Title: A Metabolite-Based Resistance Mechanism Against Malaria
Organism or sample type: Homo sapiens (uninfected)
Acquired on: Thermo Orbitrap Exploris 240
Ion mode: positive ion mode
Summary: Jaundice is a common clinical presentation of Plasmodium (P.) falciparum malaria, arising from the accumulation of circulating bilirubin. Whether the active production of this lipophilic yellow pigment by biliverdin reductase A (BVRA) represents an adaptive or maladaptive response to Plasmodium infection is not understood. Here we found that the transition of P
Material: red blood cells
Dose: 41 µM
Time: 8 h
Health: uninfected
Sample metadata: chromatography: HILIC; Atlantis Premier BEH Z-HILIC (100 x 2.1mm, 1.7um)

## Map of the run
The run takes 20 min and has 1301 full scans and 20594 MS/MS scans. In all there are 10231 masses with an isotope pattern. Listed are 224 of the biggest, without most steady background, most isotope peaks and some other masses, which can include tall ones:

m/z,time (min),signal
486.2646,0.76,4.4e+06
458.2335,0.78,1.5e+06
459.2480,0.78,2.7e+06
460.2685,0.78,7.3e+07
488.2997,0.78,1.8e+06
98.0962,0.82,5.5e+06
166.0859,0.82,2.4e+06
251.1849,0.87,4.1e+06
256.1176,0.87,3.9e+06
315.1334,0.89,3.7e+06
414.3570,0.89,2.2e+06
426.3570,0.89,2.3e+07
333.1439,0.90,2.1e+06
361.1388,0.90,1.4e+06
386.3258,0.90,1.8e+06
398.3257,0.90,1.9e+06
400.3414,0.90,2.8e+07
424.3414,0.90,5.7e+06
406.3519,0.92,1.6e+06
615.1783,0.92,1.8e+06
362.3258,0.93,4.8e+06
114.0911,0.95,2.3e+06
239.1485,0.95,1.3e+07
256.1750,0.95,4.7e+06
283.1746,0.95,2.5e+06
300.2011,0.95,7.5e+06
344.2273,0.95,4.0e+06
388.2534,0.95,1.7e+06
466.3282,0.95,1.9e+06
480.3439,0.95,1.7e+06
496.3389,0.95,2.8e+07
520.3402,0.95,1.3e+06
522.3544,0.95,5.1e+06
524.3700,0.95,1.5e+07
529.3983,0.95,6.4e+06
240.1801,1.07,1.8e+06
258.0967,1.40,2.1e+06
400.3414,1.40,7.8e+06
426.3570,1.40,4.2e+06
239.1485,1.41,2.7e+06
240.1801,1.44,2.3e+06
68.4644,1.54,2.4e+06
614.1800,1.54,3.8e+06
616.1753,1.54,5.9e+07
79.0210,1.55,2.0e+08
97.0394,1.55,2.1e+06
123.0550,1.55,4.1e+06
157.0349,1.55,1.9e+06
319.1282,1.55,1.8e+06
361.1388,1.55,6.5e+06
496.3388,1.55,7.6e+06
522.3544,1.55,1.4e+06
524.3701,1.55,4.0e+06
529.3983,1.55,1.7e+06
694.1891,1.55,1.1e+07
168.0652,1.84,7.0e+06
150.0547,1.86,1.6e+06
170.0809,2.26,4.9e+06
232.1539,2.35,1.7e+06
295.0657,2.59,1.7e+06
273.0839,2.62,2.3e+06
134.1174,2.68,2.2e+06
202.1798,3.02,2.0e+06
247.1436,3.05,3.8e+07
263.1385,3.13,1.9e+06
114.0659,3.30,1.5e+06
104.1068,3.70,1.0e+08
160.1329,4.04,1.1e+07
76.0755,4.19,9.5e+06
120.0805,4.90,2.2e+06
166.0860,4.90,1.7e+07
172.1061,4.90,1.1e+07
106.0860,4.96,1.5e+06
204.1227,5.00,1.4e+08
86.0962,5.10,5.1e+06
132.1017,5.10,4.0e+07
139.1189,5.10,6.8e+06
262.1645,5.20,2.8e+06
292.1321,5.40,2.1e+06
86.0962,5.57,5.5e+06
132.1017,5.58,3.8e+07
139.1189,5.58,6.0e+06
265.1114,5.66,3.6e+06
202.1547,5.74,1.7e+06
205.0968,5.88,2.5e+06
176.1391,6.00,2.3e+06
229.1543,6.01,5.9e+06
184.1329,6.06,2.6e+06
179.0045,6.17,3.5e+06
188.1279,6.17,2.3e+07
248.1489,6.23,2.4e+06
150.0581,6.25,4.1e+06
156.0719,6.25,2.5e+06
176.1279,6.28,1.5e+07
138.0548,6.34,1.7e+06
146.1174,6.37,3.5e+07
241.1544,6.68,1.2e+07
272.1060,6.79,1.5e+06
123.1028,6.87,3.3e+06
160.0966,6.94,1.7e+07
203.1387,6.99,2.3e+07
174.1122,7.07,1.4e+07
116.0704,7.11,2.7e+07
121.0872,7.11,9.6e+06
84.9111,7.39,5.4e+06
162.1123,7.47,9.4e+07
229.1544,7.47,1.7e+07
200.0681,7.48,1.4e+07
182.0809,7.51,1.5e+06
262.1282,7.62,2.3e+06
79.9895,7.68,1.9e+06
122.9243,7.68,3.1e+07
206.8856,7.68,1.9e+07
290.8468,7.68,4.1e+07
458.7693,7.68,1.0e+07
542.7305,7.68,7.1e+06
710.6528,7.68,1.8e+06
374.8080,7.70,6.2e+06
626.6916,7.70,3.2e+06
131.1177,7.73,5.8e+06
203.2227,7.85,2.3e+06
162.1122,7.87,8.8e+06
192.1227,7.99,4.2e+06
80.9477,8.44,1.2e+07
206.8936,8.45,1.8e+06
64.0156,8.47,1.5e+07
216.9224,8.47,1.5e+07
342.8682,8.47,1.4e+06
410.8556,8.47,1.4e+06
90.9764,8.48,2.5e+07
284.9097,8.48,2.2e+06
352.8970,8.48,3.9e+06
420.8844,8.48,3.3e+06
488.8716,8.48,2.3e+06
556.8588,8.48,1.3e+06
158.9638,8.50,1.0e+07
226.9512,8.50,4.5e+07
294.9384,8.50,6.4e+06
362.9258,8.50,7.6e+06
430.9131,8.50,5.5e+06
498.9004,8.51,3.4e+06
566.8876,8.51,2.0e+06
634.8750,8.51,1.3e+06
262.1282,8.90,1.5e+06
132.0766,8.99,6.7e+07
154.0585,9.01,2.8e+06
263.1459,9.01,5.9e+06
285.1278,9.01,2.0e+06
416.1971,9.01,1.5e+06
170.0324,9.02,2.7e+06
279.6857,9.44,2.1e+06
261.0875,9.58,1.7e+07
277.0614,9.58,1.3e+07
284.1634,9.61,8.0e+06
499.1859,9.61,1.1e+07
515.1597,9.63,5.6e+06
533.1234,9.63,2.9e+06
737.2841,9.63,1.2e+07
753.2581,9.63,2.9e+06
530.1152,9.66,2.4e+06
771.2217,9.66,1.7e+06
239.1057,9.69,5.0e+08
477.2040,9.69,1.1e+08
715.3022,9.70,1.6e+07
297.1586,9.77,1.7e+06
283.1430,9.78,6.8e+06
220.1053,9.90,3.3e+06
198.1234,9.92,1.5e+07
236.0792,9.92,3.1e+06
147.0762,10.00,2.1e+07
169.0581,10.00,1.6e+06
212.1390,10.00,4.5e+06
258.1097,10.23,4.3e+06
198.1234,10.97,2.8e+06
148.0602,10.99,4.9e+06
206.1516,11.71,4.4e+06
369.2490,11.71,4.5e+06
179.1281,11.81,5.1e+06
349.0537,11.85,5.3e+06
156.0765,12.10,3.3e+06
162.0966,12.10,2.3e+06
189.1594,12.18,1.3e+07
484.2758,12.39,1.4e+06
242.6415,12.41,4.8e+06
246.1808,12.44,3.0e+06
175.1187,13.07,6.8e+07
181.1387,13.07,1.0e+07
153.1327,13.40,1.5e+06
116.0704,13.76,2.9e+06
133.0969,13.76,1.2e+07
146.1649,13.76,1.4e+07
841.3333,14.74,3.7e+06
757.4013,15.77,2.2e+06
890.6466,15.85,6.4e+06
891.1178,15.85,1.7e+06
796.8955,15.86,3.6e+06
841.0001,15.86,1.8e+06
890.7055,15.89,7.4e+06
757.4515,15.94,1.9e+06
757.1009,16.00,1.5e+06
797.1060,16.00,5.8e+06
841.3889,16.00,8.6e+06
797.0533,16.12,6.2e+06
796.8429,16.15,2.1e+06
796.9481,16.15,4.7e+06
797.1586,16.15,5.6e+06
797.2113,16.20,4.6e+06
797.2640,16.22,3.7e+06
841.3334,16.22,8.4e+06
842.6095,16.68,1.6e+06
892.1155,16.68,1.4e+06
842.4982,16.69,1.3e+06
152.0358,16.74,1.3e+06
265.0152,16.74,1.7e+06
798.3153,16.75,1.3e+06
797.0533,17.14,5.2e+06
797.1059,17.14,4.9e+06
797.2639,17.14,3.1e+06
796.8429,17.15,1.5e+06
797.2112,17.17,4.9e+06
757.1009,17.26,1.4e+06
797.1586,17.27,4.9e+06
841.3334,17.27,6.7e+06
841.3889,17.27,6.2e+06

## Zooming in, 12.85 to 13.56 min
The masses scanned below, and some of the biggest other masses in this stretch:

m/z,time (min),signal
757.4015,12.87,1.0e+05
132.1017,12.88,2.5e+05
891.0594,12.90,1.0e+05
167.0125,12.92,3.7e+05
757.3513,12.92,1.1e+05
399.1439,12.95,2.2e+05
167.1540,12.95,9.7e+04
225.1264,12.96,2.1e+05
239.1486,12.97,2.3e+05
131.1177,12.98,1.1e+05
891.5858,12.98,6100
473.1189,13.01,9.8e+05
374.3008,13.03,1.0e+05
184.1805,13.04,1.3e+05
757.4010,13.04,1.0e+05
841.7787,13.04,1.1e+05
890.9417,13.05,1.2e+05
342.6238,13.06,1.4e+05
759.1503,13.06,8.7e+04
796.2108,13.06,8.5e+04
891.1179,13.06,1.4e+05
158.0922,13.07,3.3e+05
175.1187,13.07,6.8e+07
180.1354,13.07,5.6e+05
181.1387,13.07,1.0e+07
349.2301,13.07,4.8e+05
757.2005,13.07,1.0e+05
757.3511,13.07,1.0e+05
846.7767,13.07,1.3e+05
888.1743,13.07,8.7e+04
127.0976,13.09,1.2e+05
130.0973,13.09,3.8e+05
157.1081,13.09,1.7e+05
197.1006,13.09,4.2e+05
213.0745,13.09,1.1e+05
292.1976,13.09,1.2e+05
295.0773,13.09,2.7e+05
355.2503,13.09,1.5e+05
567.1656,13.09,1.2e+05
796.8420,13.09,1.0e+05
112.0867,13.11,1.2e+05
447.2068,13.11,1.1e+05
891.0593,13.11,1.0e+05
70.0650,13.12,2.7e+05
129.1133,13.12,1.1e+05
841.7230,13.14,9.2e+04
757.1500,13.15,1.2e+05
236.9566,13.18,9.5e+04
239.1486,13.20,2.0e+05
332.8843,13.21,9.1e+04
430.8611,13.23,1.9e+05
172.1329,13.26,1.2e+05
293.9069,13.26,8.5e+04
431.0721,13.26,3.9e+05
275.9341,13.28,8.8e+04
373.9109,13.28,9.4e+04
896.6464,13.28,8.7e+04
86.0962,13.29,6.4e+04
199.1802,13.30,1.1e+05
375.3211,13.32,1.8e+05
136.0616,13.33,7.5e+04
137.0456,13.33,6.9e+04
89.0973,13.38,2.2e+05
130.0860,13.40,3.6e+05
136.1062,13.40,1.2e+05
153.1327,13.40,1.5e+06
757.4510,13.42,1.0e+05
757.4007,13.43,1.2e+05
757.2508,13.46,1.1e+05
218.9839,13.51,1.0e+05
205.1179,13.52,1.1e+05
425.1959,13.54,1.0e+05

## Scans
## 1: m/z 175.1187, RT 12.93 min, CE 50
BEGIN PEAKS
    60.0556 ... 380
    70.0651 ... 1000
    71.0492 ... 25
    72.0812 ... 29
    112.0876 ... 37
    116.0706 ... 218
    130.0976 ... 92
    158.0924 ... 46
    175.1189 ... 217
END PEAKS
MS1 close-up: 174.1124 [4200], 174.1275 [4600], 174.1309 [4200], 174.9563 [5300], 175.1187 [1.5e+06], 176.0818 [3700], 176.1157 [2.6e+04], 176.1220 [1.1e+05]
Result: Arginine, C6H14N4O2, [M+H]+, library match (level 2). SMILES N=C(N)NCCCC(N)C(=O)O. Belongs to Organic acids and derivatives / Carboxylic acids and derivatives.
Annotated peaks: m/z 175.1189 precursor; m/z 158.0924 C6H12N3O2+; m/z 130.0976 C5H12N3O+; m/z 116.0706 C5H10NO2+; m/z 112.0876 C5H10N3+; m/z 72.0812 C4H10N+; m/z 71.0492 C4H7O+; m/z 70.0651 C4H8N+

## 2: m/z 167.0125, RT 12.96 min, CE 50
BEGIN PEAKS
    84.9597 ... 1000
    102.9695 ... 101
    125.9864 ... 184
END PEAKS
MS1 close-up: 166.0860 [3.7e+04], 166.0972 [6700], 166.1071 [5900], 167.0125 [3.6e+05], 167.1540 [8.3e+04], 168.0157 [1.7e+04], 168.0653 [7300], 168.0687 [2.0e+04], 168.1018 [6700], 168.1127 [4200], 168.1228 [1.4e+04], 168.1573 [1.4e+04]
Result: Likely inorganic or metal-containing ion. A better scan would help confirm this.

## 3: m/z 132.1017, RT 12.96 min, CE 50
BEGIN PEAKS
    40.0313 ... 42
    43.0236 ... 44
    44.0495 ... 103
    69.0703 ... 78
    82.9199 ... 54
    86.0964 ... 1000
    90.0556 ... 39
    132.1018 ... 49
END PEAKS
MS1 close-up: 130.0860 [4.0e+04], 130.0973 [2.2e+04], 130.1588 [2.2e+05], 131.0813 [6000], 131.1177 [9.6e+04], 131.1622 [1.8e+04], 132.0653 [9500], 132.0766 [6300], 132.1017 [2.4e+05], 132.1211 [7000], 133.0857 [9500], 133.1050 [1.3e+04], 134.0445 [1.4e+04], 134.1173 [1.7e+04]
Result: Likely Leucine, CC(C)CC(N)C(=O)O or a close isomer (C6H13NO2, [M+H]+). Likely class: Carboxylic acids and derivatives.
Annotated peaks: m/z 132.1018 precursor; m/z 86.0964 C5H12N+; m/z 69.0703 C5H9+; m/z 44.0495 C2H6N+

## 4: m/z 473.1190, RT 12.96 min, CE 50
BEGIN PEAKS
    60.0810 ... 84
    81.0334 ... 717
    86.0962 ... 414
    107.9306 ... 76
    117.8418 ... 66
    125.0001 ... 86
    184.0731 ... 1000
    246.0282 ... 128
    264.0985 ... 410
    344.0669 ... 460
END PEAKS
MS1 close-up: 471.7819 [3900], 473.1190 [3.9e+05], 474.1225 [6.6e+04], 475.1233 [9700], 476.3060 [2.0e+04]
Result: Ion C14H27N4O10P2+, likely [M+H]+ of C14H26N4O10P2; structure open. Likely class: Organooxygen compounds.
Annotated peaks: m/z 246.0282 C5H14NO6P2+; m/z 184.0731 C5H15NO4P+; m/z 86.0962 C5H12N+; m/z 81.0334 C5H5O+; m/z 60.0810 C3H10N+
Ranked candidates for C14H26N4O10P2 [M+H]+: C[N+](C)(C)CCOP(=O)(O)OP(=O)([O-])OCC1OC(n2ccc(N)nc2=O)CC1O 0.31; something else 0.69

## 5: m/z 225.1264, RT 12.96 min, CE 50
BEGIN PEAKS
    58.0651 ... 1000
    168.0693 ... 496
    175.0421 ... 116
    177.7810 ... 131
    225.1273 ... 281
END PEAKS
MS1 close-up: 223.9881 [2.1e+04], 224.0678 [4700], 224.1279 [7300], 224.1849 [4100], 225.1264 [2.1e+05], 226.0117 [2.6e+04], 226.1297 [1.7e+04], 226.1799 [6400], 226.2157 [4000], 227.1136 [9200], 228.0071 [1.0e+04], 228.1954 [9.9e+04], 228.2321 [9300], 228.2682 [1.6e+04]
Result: Ion C8H21N2O3S+, likely [M+H]+ of C8H20N2O3S; structure open.
Annotated peaks: m/z 225.1273 precursor; m/z 168.0693 C5H14NO3S+; m/z 58.0651 C3H8N+

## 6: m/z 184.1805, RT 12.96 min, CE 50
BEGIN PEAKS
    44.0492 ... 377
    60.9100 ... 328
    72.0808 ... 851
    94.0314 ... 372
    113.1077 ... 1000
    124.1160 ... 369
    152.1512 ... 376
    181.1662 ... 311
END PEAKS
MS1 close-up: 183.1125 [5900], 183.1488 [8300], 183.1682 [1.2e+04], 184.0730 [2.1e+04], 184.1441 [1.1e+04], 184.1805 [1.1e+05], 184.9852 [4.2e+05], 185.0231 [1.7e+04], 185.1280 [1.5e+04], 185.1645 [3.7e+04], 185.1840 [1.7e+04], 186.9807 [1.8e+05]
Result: Tentative composition C10H22N3+.
Annotated peaks: m/z 113.1077 C6H13N2+; m/z 72.0808 C4H10N+; m/z 44.0492 C2H6N+
Ranked candidates for C10H21N3 [M+H]+: 2,2,3,8,8-pentamethyl-1,3,5-triazabicyclo[5.1.0]octane, CN1CNCC2N(C2(C)C)C1(C)C 0.11; something else 0.89

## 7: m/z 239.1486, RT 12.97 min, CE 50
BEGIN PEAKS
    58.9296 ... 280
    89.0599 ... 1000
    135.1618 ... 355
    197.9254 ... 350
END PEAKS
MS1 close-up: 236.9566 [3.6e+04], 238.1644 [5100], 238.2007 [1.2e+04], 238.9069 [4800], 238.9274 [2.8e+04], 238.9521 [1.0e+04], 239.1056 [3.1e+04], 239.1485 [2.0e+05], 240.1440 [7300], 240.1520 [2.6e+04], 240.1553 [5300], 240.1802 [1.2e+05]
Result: [M+H]+ of C10H22O6; best candidate, uncertain: pentaethylene glycol, OCCOCCOCCOCCOCCO.
Annotated peaks: m/z 89.0599 C4H9O2+
Ranked candidates for C10H22O6 [M+H]+: pentaethylene glycol, OCCOCCOCCOCCOCCO 0.50; something else 0.50

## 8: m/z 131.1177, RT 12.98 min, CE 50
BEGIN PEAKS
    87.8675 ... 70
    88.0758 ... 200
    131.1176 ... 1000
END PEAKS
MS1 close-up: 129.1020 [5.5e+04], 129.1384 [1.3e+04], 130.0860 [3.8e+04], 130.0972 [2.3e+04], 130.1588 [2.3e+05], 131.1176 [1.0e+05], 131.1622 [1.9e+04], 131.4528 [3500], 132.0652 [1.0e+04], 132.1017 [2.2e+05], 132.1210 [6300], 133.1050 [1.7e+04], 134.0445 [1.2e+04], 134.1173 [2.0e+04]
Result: Ion C6H15N2O+, likely [M+H]+ of C6H14N2O; structure open. A better scan would help confirm this.
Annotated peaks: m/z 131.1176 precursor; m/z 88.0758 C4H10NO+
Ranked candidates for C6H14N2O [M+H]+: 1-Piperazineethanol, OCCN1CCNCC1 0.23; something else 0.77

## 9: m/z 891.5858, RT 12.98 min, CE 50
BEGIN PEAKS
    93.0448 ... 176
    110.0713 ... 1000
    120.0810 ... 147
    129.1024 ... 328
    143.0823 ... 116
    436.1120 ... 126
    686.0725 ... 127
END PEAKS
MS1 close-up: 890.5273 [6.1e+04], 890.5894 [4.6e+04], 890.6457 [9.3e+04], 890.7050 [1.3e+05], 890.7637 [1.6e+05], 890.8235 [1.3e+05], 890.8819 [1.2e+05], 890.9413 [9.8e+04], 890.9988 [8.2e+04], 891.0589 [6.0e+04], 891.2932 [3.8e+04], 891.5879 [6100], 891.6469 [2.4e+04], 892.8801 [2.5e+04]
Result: Low-mass fragments fit 129.1024 C6H13N2O+, 120.0810 C8H10N+, 110.0713 C5H8N3+, 93.0448 C5H5N2+. Possible markers: 110.0713 (histidine immonium). The spectrum may be mixed.

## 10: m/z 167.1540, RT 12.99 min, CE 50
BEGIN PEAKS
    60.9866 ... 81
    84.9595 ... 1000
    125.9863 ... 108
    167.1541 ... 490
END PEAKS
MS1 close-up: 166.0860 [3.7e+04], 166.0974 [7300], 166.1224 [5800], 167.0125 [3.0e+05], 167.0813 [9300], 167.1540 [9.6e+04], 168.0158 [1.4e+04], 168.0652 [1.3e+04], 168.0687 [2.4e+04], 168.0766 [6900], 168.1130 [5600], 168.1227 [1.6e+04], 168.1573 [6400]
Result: Tentative composition C10H19N2+. Some main peaks are unassigned, so the spectrum may be mixed. The spectrum may be mixed.

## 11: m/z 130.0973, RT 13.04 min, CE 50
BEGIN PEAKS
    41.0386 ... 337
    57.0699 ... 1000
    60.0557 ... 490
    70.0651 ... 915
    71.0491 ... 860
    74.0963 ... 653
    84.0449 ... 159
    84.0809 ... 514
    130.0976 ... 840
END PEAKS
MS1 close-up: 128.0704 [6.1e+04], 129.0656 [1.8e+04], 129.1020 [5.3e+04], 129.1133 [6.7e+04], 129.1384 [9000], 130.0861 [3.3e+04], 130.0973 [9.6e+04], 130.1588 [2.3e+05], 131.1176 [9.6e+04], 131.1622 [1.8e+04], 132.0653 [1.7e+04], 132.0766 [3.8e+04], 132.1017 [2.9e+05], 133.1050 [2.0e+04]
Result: Ion formula C5H12N3O+; adduct and structure open. May be an in-source fragment.
Annotated peaks: m/z 130.0976 precursor; m/z 84.0449 C4H6NO+; m/z 74.0963 C4H12N+; m/z 71.0491 C4H7O+; m/z 70.0651 C4H8N+; m/z 57.0699 C4H9+; m/z 41.0386 C3H5+

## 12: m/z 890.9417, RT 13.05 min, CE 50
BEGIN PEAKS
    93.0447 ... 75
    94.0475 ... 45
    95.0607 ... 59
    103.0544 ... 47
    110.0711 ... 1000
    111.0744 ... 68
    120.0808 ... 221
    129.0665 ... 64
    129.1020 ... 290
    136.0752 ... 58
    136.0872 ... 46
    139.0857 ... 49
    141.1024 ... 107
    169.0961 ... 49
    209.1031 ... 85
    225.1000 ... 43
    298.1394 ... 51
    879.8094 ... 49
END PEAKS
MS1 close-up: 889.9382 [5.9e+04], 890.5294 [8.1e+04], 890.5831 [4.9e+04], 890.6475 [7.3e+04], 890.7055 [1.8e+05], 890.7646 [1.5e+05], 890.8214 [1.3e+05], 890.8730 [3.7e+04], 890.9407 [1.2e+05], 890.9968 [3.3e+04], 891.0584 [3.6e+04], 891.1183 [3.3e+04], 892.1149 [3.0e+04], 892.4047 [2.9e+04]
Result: Low-mass fragments fit 141.1024 C7H13N2O+, 136.0752 C8H10NO+, 129.1020 C6H13N2O+, 120.0808 C8H10N+, 110.0711 C5H8N3+, 95.0607 C5H7N2+, 93.0447 C5H5N2+. Possible markers: 120.0808 (phenylalanine immonium), 110.0711 (histidine immonium). The spectrum may be mixed.

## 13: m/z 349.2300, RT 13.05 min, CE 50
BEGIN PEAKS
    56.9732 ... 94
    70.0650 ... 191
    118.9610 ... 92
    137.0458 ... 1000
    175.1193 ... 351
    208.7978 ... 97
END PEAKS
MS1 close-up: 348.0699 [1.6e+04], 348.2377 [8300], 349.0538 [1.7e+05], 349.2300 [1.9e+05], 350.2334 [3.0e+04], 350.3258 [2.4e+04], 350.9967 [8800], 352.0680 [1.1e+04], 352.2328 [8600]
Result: Elutes with scan 1, and the two masses fit one molecule, C6H14N4O2, as [M+H]+ there and [2M+H]+ here. So this ion is probably C12H29N8O4+.
Annotated peaks: m/z 175.1193 C6H15N4O2+; m/z 137.0458 C5H5N4O+; m/z 70.0650 C4H8N+

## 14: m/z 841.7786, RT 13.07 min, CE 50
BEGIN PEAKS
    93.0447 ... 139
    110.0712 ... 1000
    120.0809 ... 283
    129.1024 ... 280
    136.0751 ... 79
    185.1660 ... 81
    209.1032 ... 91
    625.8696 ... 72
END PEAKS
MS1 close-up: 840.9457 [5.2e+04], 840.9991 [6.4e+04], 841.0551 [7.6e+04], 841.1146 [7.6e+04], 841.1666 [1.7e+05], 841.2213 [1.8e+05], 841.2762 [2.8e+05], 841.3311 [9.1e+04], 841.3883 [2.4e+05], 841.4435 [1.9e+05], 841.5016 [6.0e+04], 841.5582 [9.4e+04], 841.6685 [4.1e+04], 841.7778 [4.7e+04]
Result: Low-mass fragments fit 129.1024 C6H13N2O+, 120.0809 C8H10N+, 110.0712 C5H8N3+, 93.0447 C5H5N2+. Possible markers: 120.0809 (phenylalanine immonium), 110.0712 (histidine immonium). The spectrum may be mixed.

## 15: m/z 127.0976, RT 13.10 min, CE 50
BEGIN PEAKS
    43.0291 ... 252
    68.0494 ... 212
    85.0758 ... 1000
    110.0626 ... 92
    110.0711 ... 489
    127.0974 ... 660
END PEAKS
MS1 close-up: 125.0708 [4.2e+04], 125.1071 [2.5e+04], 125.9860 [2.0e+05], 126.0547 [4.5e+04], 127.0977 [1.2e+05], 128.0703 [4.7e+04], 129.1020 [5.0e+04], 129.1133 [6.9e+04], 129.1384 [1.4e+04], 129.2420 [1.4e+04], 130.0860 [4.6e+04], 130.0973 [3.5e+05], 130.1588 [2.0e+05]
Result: Ion C5H11N4+, likely [M+H]+ of C5H10N4; structure open. Likely class: Organonitrogen compounds.
Annotated peaks: m/z 127.0974 precursor; m/z 110.0711 C5H8N3+; m/z 85.0758 C4H9N2+; m/z 68.0494 C4H6N+
Ranked candidates for C5H10N4 [M+H]+: 2-(3-cyanopropyl)guanidine, N#CCCCN=C(N)N 0.49; 5,6-dihydro-1H-pyridazine-2-carboximidamide, N=C(N)N1C=CCCN1 0.04; something else 0.47

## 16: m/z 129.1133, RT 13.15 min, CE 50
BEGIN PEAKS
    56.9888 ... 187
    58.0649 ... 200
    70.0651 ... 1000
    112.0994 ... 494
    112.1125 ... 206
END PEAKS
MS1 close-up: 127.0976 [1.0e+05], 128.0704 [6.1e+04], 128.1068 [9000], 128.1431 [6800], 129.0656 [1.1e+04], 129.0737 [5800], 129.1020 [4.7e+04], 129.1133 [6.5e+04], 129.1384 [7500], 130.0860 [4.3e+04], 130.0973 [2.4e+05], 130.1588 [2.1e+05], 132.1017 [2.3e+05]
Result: Ion formula C5H13N4+; adduct and structure open.
Annotated peaks: m/z 70.0651 C4H8N+; m/z 58.0649 C3H8N+
Ranked candidates for C5H12N4 [M+H]+: 2-(butan-2-ylideneamino)guanidine, CCC(C)=NN=C(N)N 0.15; 2-[(E)-2-methylpropylideneamino]guanidine, CC(C)C=NN=C(N)N 0.06; 5-(2-aminoethyl)-4,5-dihydro-1H-imidazol-2-amine, NCCC1CN=C(N)N1 0.06; something else 0.73

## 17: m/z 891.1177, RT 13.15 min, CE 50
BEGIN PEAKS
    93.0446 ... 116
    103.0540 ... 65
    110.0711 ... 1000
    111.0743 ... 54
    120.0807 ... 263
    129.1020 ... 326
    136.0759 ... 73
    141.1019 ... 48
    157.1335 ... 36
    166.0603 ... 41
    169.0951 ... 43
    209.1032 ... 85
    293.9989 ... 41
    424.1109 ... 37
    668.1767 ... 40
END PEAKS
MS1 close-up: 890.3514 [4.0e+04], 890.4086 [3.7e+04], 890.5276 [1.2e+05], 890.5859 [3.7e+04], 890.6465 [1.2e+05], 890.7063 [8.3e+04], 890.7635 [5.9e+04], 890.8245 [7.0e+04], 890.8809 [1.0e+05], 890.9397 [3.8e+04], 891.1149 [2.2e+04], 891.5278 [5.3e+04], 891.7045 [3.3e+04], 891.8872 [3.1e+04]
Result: Low-mass fragments fit 136.0759 C8H10NO+, 129.1020 C6H13N2O+, 120.0807 C8H10N+, 110.0711 C5H8N3+, 103.0540 C8H7+, 93.0446 C5H5N2+. Possible markers: 120.0807 (phenylalanine immonium), 110.0711 (histidine immonium). The spectrum may be mixed.

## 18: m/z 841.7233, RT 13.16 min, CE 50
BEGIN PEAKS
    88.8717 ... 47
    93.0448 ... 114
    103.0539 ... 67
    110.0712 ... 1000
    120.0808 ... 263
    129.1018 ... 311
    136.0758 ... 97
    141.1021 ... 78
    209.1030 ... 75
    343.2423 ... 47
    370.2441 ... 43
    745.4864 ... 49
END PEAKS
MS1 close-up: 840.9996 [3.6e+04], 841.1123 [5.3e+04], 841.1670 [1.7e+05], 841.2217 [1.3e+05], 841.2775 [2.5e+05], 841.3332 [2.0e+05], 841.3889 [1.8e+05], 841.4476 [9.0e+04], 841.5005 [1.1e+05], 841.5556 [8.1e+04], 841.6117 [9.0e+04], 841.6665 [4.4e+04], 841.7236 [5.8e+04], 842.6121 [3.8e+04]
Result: Low-mass fragments fit 141.1021 C7H13N2O+, 136.0758 C8H10NO+, 129.1018 C6H13N2O+, 120.0808 C8H10N+, 110.0712 C5H8N3+, 103.0539 C8H7+, 93.0448 C5H5N2+. Possible markers: 120.0808 (phenylalanine immonium), 110.0712 (histidine immonium). The spectrum may be mixed.

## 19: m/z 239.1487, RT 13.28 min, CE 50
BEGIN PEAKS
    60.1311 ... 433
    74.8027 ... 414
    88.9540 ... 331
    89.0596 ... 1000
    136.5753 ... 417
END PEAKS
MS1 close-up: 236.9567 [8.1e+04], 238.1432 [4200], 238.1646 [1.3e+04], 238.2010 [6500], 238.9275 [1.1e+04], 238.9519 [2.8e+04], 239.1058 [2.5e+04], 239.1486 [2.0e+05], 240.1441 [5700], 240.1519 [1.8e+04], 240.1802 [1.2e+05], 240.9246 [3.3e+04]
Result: Ion formula C10H23O6+; adduct and structure open. A better scan would help confirm this. Some main peaks are unassigned, so the spectrum may be mixed.

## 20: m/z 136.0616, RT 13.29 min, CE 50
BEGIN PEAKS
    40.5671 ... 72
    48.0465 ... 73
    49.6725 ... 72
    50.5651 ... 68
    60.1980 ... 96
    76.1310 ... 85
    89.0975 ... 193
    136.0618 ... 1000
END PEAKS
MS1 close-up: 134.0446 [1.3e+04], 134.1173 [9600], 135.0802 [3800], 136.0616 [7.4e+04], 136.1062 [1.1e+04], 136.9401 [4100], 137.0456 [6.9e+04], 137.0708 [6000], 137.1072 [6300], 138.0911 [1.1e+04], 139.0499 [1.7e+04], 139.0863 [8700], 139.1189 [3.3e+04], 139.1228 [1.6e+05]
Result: Ion formula C5H6N5+; adduct and structure open. A better scan would help confirm this.

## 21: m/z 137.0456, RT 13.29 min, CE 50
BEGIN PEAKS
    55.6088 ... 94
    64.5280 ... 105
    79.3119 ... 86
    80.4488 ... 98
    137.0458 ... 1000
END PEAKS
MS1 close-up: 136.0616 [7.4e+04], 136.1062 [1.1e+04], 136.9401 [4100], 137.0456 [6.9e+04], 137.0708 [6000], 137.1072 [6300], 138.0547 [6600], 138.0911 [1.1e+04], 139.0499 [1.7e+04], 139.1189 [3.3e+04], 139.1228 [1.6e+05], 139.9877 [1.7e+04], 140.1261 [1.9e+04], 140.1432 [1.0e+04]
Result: Tentative composition C5H5N4O+. A better scan would help confirm this.

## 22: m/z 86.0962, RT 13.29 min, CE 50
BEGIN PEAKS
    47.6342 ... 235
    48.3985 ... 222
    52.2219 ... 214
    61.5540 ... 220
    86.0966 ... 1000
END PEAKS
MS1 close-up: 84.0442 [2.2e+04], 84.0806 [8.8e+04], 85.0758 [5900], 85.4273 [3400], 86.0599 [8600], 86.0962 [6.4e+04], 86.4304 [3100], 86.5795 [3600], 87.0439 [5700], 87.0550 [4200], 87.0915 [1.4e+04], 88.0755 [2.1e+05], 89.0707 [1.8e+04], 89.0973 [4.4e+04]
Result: Ion formula C5H12N+; adduct and structure open. A better scan would help confirm this.

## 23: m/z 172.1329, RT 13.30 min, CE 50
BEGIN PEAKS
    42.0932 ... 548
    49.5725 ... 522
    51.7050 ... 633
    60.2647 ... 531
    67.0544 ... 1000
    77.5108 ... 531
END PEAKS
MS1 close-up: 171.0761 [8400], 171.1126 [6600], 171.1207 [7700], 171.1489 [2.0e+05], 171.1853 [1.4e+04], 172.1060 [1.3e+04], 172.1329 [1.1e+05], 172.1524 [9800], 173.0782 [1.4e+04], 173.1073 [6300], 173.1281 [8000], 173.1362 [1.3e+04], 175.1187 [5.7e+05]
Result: Ion formula C9H18NO2+; adduct and structure open. A better scan would help confirm this. Some main peaks are unassigned, so the spectrum may be mixed.

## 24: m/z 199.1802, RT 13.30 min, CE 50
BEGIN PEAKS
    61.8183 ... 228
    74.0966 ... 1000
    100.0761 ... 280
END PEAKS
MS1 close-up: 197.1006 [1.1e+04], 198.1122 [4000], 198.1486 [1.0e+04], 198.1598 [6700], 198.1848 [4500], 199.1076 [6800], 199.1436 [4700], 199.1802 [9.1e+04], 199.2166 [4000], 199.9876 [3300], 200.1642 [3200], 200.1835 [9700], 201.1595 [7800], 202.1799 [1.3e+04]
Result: Ion C11H23N2O+, likely [M+H]+ of C11H22N2O; structure open. Likely class: Organic carbonic acids and derivatives.
Annotated peaks: m/z 100.0761 C5H10NO+; m/z 74.0966 C4H12N+
Ranked candidates for C11H22N2O [M+H]+: 3-cyclohexyl-1,1-diethylurea, CCN(CC)C(=O)NC1CCCCC1 0.22; something else 0.78

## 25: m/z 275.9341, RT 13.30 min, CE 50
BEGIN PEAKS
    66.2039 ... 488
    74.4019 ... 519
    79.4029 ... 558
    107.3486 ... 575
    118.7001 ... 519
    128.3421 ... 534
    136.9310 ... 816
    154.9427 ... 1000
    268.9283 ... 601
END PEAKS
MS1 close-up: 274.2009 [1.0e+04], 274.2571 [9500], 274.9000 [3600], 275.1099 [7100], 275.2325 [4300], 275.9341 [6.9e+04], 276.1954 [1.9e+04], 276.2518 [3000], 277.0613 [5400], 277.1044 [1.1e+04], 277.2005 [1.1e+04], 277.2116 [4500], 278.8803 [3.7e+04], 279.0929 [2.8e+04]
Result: Likely inorganic or metal-containing ion. A better scan would help confirm this.

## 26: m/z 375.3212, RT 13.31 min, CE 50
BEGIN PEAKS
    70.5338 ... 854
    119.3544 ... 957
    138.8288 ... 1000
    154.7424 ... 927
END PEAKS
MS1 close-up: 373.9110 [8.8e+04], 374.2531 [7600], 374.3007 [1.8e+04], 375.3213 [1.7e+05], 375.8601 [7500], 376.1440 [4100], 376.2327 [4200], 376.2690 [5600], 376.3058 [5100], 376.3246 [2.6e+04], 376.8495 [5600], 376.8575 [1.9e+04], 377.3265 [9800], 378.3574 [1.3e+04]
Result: Tentative composition C20H43N2O4+. A better scan would help confirm this. Some main peaks are unassigned, so the spectrum may be mixed.

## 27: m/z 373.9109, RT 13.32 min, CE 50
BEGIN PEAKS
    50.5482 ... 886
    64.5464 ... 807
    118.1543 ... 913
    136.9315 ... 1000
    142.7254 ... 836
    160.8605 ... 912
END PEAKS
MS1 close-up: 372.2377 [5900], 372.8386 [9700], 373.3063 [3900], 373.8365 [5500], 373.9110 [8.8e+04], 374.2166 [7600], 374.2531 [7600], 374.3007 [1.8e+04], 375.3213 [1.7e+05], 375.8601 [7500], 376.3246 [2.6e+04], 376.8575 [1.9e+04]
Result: Likely inorganic or metal-containing ion. A better scan would help confirm this.

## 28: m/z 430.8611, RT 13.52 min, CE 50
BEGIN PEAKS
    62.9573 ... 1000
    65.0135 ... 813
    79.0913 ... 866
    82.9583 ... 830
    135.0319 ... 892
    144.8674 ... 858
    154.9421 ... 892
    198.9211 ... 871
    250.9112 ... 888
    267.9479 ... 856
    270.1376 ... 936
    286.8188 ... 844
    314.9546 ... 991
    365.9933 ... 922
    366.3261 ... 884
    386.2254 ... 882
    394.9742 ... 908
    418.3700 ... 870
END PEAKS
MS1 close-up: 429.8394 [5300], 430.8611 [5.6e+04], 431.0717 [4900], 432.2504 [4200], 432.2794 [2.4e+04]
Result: Likely inorganic or metal-containing ion. A better scan would help confirm this.

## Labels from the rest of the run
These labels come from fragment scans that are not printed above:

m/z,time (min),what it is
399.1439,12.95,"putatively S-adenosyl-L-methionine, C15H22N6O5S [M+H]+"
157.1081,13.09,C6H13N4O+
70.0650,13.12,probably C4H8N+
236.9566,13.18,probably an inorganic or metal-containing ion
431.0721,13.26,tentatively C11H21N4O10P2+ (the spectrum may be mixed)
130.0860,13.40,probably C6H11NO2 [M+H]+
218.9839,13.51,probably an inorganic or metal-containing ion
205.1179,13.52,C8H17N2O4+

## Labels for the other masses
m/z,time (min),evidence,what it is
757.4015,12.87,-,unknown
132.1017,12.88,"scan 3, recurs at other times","likely Leucine or an isomer, C6H13NO2 [M+H]+ (perhaps background, or a peak's tail)"
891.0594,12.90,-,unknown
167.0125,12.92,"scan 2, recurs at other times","probably an inorganic or metal-containing ion (perhaps background, or a peak's tail)"
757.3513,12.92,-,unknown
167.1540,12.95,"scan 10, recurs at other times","tentatively C10H19N2+ (the spectrum may be mixed) (perhaps background, or a peak's tail)"
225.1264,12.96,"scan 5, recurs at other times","probably C8H20N2O3S [M+H]+ (perhaps background, or a peak's tail)"
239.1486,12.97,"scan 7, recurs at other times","tentatively pentaethylene glycol, C10H22O6 [M+H]+, usually a lab contaminant (perhaps background, or a peak's tail)"
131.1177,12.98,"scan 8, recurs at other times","probably C6H14N2O [M+H]+ (perhaps background, or a peak's tail)"
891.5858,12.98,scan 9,unknown
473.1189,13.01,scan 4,probably C14H26N4O10P2 [M+H]+
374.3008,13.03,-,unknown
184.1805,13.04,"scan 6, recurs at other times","tentatively C10H22N3+ (perhaps background, or a peak's tail)"
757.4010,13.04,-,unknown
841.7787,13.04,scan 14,unknown
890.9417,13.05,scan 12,unknown
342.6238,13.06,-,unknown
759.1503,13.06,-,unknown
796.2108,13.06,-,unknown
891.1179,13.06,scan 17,unknown
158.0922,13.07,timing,probably [M+H-NH3]+ of the molecule that gives 175.1187 (putatively Arginine)
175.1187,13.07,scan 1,"putatively Arginine, C6H14N4O2 [M+H]+"
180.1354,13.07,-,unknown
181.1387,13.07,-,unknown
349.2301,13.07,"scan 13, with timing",probably [2M+H]+ of the molecule that gives 175.1187 (putatively Arginine)
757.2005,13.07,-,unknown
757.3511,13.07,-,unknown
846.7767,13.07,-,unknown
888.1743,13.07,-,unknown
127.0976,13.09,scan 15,probably C5H10N4 [M+H]+
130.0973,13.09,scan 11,C5H12N3O+
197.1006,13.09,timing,probably [M+Na]+ of the molecule that gives 175.1187 (putatively Arginine)
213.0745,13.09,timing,probably [M+K]+ of the molecule that gives 175.1187 (putatively Arginine)
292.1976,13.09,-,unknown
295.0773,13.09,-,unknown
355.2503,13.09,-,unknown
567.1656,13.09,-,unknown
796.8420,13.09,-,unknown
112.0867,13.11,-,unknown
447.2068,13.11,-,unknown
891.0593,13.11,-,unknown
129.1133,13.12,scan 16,C5H13N4+
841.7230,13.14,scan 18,unknown
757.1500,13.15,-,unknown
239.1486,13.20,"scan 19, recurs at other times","probably C10H23O6+ (the spectrum may be mixed) (perhaps background, or a peak's tail)"
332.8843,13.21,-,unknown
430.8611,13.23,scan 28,probably an inorganic or metal-containing ion
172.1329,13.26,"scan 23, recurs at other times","probably C9H18NO2+ (the spectrum may be mixed) (perhaps background, or a peak's tail)"
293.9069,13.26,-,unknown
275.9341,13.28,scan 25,probably an inorganic or metal-containing ion
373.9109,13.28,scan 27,probably an inorganic or metal-containing ion
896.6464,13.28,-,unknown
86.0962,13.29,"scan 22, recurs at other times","probably C5H12N+ (perhaps background, or a peak's tail)"
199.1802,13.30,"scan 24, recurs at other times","probably C11H22N2O [M+H]+ (perhaps background, or a peak's tail)"
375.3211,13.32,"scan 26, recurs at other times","tentatively C20H43N2O4+ (the spectrum may be mixed) (perhaps background, or a peak's tail)"
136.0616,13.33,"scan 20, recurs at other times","probably C5H6N5+ (perhaps background, or a peak's tail)"
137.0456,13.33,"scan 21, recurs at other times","tentatively C5H5N4O+ (perhaps background, or a peak's tail)"
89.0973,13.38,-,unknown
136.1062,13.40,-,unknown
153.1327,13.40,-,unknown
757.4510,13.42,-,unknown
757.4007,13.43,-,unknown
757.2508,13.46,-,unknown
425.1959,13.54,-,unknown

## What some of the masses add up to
- At 13.07 min, 5 masses probably come from one molecule, putatively Arginine (C6H14N4O2): 175.1187 [M+H]+, 197.1006 [M+Na]+, 213.0745 [M+K]+, 349.2301 [2M+H]+ and 158.0922 [M+H-NH3]+.